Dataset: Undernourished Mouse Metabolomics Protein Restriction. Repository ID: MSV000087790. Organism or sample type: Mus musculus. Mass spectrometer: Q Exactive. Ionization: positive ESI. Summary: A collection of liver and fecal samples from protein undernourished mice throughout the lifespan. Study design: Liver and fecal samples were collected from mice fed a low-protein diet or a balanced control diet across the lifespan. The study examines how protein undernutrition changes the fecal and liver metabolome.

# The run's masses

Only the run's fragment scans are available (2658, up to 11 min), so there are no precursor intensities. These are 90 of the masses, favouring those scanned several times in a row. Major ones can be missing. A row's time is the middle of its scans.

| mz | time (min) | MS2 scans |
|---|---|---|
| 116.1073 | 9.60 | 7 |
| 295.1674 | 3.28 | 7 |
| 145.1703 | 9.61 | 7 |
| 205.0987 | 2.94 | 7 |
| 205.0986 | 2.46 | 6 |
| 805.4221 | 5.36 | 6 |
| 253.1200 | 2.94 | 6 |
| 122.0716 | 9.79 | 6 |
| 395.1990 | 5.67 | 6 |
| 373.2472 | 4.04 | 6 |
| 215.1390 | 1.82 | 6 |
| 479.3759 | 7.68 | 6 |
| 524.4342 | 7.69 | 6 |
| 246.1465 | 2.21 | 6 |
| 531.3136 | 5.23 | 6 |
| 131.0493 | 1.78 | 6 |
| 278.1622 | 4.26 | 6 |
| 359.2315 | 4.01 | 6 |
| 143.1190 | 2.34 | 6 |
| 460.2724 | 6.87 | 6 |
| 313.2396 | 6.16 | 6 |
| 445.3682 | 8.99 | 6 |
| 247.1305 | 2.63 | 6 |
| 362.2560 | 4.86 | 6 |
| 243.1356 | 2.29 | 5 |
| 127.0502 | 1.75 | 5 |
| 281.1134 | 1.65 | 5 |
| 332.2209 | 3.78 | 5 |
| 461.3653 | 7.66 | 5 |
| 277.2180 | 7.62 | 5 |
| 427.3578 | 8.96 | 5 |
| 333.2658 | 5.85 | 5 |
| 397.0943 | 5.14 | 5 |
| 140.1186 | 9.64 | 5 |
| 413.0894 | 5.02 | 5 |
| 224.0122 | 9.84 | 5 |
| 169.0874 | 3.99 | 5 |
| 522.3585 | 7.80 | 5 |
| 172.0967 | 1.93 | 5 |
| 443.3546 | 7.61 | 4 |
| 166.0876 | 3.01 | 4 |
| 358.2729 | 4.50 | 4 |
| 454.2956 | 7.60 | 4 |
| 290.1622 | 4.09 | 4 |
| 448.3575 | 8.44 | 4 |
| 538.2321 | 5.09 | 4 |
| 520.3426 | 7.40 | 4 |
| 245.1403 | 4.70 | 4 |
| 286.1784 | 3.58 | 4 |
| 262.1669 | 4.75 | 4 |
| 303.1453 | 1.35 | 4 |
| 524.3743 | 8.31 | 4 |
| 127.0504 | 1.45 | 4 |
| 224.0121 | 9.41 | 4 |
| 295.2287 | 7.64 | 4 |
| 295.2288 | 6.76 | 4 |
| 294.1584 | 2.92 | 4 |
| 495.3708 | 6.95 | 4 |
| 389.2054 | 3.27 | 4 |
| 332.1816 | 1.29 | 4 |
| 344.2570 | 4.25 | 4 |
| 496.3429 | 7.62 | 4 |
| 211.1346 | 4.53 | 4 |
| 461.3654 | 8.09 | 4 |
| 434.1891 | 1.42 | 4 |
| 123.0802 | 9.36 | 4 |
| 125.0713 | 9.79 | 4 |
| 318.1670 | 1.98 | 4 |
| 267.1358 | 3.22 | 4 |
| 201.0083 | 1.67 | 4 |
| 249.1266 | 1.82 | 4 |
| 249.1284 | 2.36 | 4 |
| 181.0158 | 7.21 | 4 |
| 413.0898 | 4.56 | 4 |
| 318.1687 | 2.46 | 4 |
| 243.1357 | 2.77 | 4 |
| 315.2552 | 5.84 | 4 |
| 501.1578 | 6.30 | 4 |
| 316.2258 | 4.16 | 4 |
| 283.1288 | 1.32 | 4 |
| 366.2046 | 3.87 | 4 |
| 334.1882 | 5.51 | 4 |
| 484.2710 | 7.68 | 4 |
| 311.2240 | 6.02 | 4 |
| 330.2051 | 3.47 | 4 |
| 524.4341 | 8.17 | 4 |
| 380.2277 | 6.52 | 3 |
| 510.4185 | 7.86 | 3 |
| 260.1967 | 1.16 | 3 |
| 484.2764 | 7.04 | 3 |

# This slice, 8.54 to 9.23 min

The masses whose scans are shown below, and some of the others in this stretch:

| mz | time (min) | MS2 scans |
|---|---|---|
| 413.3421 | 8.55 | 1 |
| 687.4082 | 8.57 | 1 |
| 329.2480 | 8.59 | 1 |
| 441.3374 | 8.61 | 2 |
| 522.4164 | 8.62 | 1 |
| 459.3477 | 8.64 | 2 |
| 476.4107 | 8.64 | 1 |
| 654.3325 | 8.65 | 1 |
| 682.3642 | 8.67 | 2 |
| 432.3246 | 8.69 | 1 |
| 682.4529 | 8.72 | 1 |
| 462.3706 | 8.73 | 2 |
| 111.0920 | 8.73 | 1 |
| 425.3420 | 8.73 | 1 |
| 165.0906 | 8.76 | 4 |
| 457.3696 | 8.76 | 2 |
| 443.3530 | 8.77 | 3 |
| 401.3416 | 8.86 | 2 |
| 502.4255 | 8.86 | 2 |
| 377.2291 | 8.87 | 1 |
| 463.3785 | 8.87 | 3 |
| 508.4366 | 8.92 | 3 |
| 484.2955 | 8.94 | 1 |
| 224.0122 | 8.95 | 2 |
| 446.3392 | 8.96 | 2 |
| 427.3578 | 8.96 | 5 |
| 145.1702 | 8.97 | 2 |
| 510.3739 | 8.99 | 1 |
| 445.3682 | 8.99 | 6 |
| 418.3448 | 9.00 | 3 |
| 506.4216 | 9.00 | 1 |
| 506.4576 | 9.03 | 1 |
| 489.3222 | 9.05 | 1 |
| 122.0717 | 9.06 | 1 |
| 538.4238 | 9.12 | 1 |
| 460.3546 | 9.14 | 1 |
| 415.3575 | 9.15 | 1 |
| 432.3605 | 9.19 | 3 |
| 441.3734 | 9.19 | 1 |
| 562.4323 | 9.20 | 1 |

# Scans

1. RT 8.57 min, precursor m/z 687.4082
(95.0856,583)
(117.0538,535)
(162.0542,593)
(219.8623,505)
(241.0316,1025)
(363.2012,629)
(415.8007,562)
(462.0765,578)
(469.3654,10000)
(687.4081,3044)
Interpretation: Ion formula probably C37H60NaO10+. A better scan would help confirm this.
Peak assignments:
  m/z 95.0856 C7H11+
  m/z 363.2012 C15H32NaO8+
  m/z 469.3654 C29H50NaO3+
  m/z 687.4081 C37H60NaO10+ precursor

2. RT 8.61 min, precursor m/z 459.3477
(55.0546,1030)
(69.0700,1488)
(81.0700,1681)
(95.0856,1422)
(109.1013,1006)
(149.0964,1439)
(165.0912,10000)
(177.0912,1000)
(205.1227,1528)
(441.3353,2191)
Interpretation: C29H47O4+; most likely C29H46O4 as [M+H]+. No structure assigned. Likely class: Prenol lipids.
Peak assignments:
  m/z 55.0546 C4H7+
  m/z 69.0700 C5H9+
  m/z 81.0700 C6H9+
  m/z 95.0856 C7H11+
  m/z 109.1013 C8H13+
  m/z 149.0964 C10H13O+
  m/z 165.0912 C10H13O2+
  m/z 177.0912 C11H13O2+
  m/z 205.1227 C13H17O2+
Ranked candidates for C29H46O4 [M+H]+:
  CC(=CCCC(C)CCCC(C)CCCC1(C)CCc2c(C)c(O)c(C)c(C)c2O1)C(=O)O (in silico) 0.14
  Cc1c(C)c2c(c(C=O)c1O)CCC(C)(C(=O)CCC(C)CCCC(C)CCCC(C)C)O2 0.10
  something else 0.76

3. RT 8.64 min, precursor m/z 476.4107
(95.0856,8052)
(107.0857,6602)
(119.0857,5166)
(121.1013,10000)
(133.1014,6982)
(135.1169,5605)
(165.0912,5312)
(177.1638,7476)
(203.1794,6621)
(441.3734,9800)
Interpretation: C30H54NO3+; most likely C30H50O3 as [M+NH4]+. No structure assigned.
Peak assignments:
  m/z 95.0856 C7H11+
  m/z 107.0857 C8H11+
  m/z 119.0857 C9H11+
  m/z 121.1013 C9H13+
  m/z 133.1014 C10H13+
  m/z 135.1169 C10H15+
  m/z 165.0912 C10H13O2+
  m/z 177.1638 C13H21+
  m/z 203.1794 C15H23+
  m/z 441.3734 C30H49O2+

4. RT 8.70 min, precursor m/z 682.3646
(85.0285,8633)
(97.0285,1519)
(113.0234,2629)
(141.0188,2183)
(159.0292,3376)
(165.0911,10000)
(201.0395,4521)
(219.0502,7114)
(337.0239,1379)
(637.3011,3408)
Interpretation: Small ions: 113.0234 C5H5O3+, 85.0285 C4H5O2+. Candidate ion formulas, none certain: C38H52NO10+ 0.17.

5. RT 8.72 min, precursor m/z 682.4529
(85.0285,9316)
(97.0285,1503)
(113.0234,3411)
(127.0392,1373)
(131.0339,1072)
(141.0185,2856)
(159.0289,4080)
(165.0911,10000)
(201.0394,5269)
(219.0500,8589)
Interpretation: C37H64NO10+; most likely C37H60O10 as [M+NH4]+. No structure assigned. Likely class: Prenol lipids.
Peak assignments:
  m/z 85.0285 C4H5O2+
  m/z 97.0285 C5H5O2+
  m/z 113.0234 C5H5O3+
  m/z 127.0392 C6H7O3+
  m/z 131.0339 C5H7O4+
  m/z 141.0185 C6H5O4+
  m/z 159.0289 C6H7O5+
  m/z 165.0911 C10H13O2+
  m/z 201.0394 C8H9O6+
  m/z 219.0500 C8H11O7+

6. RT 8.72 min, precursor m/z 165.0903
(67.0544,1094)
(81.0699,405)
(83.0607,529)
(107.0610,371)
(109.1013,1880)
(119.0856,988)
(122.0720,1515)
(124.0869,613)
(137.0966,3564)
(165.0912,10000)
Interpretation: Small ions: 124.0869 C6H10N3+, 119.0856 C9H11+, 109.1013 C8H13+, 107.0610 C6H7N2+, 81.0699 C6H9+, 67.0544 C5H7+.

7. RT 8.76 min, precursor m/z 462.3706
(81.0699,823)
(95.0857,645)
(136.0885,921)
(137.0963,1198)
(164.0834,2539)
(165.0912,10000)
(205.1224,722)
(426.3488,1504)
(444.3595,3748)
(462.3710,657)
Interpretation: Ion formula probably C29H49O4+. The selected precursor is its M+1 isotope peak.

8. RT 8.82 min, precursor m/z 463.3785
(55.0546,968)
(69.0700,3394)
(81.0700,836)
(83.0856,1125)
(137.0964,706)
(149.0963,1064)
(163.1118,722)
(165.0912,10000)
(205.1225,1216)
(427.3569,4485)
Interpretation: [M+H]+ of C29H50O4; a weak lead is Cc1c(C)c2c(c(C)c1O)CCC(C)(CCCC(C)CCCC(C)(O)CCCC(C)(C)O)O2 or something close to it. Likely class: Prenol lipids.
Peak assignments:
  m/z 55.0546 C4H7+
  m/z 69.0700 C5H9+
  m/z 81.0700 C6H9+
  m/z 83.0856 C6H11+
  m/z 137.0964 C9H13O+
  m/z 149.0963 C10H13O+
  m/z 163.1118 C11H15O+
  m/z 165.0912 C10H13O2+
  m/z 205.1225 C13H17O2+
  m/z 427.3569 C29H47O2+
Ranked candidates for C29H50O4 [M+H]+:
  Cc1c(C)c2c(c(C)c1O)CCC(C)(CCCC(C)CCCC(C)(O)CCCC(C)(C)O)O2 0.15
  Cc1c(C)c2c(c(C)c1O)CCC(C)(CCCC(C)CC(O)CC(C)CCCC(C)(C)O)O2 0.05
  something else 0.80

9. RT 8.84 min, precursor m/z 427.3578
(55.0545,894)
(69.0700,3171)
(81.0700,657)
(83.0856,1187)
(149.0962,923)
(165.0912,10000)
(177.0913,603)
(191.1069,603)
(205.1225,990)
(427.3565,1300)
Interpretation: C29H47O2+; most likely C29H46O2 as [M+H]+. No structure assigned. Likely class: Prenol lipids.
Peak assignments:
  m/z 55.0545 C4H7+
  m/z 69.0700 C5H9+
  m/z 81.0700 C6H9+
  m/z 83.0856 C6H11+
  m/z 149.0962 C10H13O+
  m/z 165.0912 C10H13O2+
  m/z 177.0913 C11H13O2+
  m/z 191.1069 C12H15O2+
  m/z 205.1225 C13H17O2+
  m/z 427.3565 C29H47O2+ precursor
Ranked candidates for C29H46O2 [M+H]+:
  CC(C)=CCCC(C)=CCCC(C)CCCC1(C)CCc2c(C)c(O)c(C)c(C)c2O1 0.49
  something else 0.51

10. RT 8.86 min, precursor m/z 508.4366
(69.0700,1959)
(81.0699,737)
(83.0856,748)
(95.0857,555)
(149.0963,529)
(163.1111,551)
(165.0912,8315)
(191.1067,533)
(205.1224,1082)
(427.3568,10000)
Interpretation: C31H58NO4+; most likely C31H54O4 as [M+NH4]+. No structure assigned. Likely class: Prenol lipids.
Peak assignments:
  m/z 69.0700 C5H9+
  m/z 81.0699 C6H9+
  m/z 83.0856 C6H11+
  m/z 95.0857 C7H11+
  m/z 149.0963 C10H13O+
  m/z 165.0912 C10H13O2+
  m/z 191.1067 C12H15O2+
  m/z 205.1224 C13H17O2+

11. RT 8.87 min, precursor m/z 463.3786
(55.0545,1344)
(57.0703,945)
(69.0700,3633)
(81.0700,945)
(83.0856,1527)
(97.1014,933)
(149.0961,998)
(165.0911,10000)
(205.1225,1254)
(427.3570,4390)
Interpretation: [M+H]+ of C29H50O4; a weak lead is Cc1c(C)c2c(c(C)c1O)CCC(C)(CCCC(C)CCCC(C)(O)CCCC(C)(C)O)O2 or something close to it. Likely class: Prenol lipids.
Peak assignments:
  m/z 55.0545 C4H7+
  m/z 57.0703 C4H9+
  m/z 69.0700 C5H9+
  m/z 81.0700 C6H9+
  m/z 83.0856 C6H11+
  m/z 97.1014 C7H13+
  m/z 149.0961 C10H13O+
  m/z 165.0911 C10H13O2+
  m/z 205.1225 C13H17O2+
  m/z 427.3570 C29H47O2+
Ranked candidates for C29H50O4 [M+H]+:
  Cc1c(C)c2c(c(C)c1O)CCC(C)(CCCC(C)CCCC(C)(O)CCCC(C)(C)O)O2 0.15
  Cc1c(C)c2c(c(C)c1O)CCC(C)(CCCC(C)CC(O)CC(C)CCCC(C)(C)O)O2 0.05
  something else 0.80

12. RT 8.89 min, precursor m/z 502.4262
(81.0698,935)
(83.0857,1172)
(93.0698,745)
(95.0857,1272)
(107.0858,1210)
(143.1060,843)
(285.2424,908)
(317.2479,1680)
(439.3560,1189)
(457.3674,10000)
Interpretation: Ion formula C32H56NO3+; adduct and structure open.

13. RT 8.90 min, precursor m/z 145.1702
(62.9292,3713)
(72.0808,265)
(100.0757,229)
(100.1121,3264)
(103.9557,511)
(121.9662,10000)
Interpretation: C8H21N2+; most likely C8H20N2 as [M+H]+. No structure assigned. Some main peaks are unassigned, so the spectrum may be mixed.

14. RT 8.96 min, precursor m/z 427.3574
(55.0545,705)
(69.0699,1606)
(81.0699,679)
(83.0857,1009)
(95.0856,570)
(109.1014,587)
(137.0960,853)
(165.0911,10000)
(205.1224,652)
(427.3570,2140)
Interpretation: C29H47O2+; most likely C29H46O2 as [M+H]+. No structure assigned. Likely class: Prenol lipids.
Peak assignments:
  m/z 55.0545 C4H7+
  m/z 69.0699 C5H9+
  m/z 81.0699 C6H9+
  m/z 83.0857 C6H11+
  m/z 95.0856 C7H11+
  m/z 109.1014 C8H13+
  m/z 137.0960 C9H13O+
  m/z 165.0911 C10H13O2+
  m/z 205.1224 C13H17O2+
  m/z 427.3570 C29H47O2+ precursor
Ranked candidates for C29H46O2 [M+H]+:
  CC(C)=CCCC(C)=CCCC(C)CCCC1(C)CCc2c(C)c(O)c(C)c(C)c2O1 0.49
  something else 0.51

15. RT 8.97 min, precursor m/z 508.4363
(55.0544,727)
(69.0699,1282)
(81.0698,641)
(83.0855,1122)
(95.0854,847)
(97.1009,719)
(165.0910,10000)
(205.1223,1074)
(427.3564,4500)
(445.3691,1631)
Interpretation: C31H58NO4+; most likely C31H54O4 as [M+NH4]+. No structure assigned. Likely class: Prenol lipids.
Peak assignments:
  m/z 55.0544 C4H7+
  m/z 69.0699 C5H9+
  m/z 81.0698 C6H9+
  m/z 83.0855 C6H11+
  m/z 95.0854 C7H11+
  m/z 97.1009 C7H13+
  m/z 165.0910 C10H13O2+
  m/z 205.1223 C13H17O2+
  m/z 445.3691 C29H49O3+

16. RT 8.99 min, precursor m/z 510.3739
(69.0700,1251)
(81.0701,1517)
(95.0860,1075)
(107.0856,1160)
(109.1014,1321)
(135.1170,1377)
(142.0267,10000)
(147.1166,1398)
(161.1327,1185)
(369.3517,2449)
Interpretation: Level 3: C29H52NO4P | [M+H]+ | CC(C)CCCC(C)C1CCC2C3CC=C4CC(OP(=O)(O)OCCN)CCC4(C)C3CCC12C or isomer.
Peak assignments:
  m/z 69.0700 C5H9+
  m/z 81.0701 C6H9+
  m/z 95.0860 C7H11+
  m/z 107.0856 C8H11+
  m/z 109.1014 C8H13+
  m/z 135.1170 C10H15+
  m/z 142.0267 C2H9NO4P+
  m/z 161.1327 C12H17+
  m/z 369.3517 C27H45+

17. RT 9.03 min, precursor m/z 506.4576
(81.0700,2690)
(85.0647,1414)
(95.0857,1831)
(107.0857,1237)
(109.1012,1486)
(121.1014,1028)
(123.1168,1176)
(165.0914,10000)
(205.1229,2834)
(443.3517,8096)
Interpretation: Small ions: 123.1168 C9H15+, 121.1014 C9H13+, 109.1012 C8H13+, 107.0857 C8H11+, 95.0857 C7H11+, 81.0700 C6H9+.

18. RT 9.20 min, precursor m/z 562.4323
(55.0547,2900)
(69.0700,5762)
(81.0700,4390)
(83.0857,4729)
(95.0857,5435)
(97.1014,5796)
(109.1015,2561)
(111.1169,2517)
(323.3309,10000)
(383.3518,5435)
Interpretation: Small ions: 111.1169 C8H15+, 109.1015 C8H13+, 97.1014 C7H13+, 95.0857 C7H11+, 83.0857 C6H11+, 81.0700 C6H9+, 69.0700 C5H9+, 55.0547 C4H7+.

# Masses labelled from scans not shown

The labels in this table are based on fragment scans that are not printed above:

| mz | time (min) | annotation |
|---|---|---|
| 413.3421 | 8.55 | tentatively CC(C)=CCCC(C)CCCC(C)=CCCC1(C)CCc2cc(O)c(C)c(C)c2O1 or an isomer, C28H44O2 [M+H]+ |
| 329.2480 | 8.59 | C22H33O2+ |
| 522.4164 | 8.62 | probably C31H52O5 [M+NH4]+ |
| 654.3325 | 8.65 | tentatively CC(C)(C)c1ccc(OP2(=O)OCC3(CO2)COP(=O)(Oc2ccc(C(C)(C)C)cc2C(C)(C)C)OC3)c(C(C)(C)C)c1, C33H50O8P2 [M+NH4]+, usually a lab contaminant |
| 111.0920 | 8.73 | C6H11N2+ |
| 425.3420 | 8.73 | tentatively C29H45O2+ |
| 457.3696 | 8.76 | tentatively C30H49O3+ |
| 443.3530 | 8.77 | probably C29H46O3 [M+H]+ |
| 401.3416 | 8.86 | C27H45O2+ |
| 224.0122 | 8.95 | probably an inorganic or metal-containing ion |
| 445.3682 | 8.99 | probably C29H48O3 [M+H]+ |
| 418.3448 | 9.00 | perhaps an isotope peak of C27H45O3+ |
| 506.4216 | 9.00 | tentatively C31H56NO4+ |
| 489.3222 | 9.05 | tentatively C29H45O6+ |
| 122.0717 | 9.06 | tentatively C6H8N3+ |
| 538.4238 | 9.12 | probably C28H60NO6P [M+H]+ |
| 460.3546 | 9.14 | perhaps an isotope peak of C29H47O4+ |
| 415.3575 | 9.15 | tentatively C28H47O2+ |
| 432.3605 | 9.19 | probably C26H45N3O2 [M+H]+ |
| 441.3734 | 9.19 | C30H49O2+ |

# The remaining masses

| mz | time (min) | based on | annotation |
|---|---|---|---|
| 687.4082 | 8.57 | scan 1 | tentatively C37H60NaO10+ |
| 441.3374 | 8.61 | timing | probably [M+H-H2O]+ of the molecule that gives 459.3477 (C29H46O4) |
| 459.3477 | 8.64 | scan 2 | probably C29H46O4 [M+H]+ |
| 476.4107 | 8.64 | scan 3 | probably C30H50O3 [M+NH4]+ |
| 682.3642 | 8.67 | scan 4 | unlabelled |
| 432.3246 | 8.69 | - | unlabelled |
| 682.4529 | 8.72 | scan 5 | probably C37H60O10 [M+NH4]+ |
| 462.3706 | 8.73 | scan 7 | perhaps an isotope peak of C29H49O4+ |
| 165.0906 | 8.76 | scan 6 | unlabelled |
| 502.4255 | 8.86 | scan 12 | probably C32H56NO3+ |
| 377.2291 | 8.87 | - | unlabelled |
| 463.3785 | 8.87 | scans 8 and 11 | tentatively Cc1c(C)c2c(c(C)c1O)CCC(C)(CCCC(C)CCCC(C)(O)CCCC(C)(C)O)O2 or an isomer, C29H50O4 [M+H]+ |
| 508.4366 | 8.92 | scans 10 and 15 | probably C31H54O4 [M+NH4]+ |
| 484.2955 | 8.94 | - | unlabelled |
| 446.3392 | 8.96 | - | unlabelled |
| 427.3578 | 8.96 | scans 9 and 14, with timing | probably [M+H-H2O]+ of the molecule that gives 445.3682 (C29H48O3) |
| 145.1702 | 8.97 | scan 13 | probably C8H20N2 [M+H]+ (the spectrum may be mixed) |
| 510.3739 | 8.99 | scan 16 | tentatively CC(C)CCCC(C)C1CCC2C3CC=C4CC(OP(=O)(O)OCCN)CCC4(C)C3CCC12C or an isomer, C29H52NO4P [M+H]+ |
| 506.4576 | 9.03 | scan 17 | unlabelled |
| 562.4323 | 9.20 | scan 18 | unlabelled |

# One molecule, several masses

- At 8.64 min, 2 masses probably come from one molecule, C29H46O4: 459.3477 [M+H]+ and 441.3374 [M+H-H2O]+.
- At 8.99 min, 2 masses probably come from one molecule, C29H48O3: 445.3682 [M+H]+ and 427.3578 [M+H-H2O]+.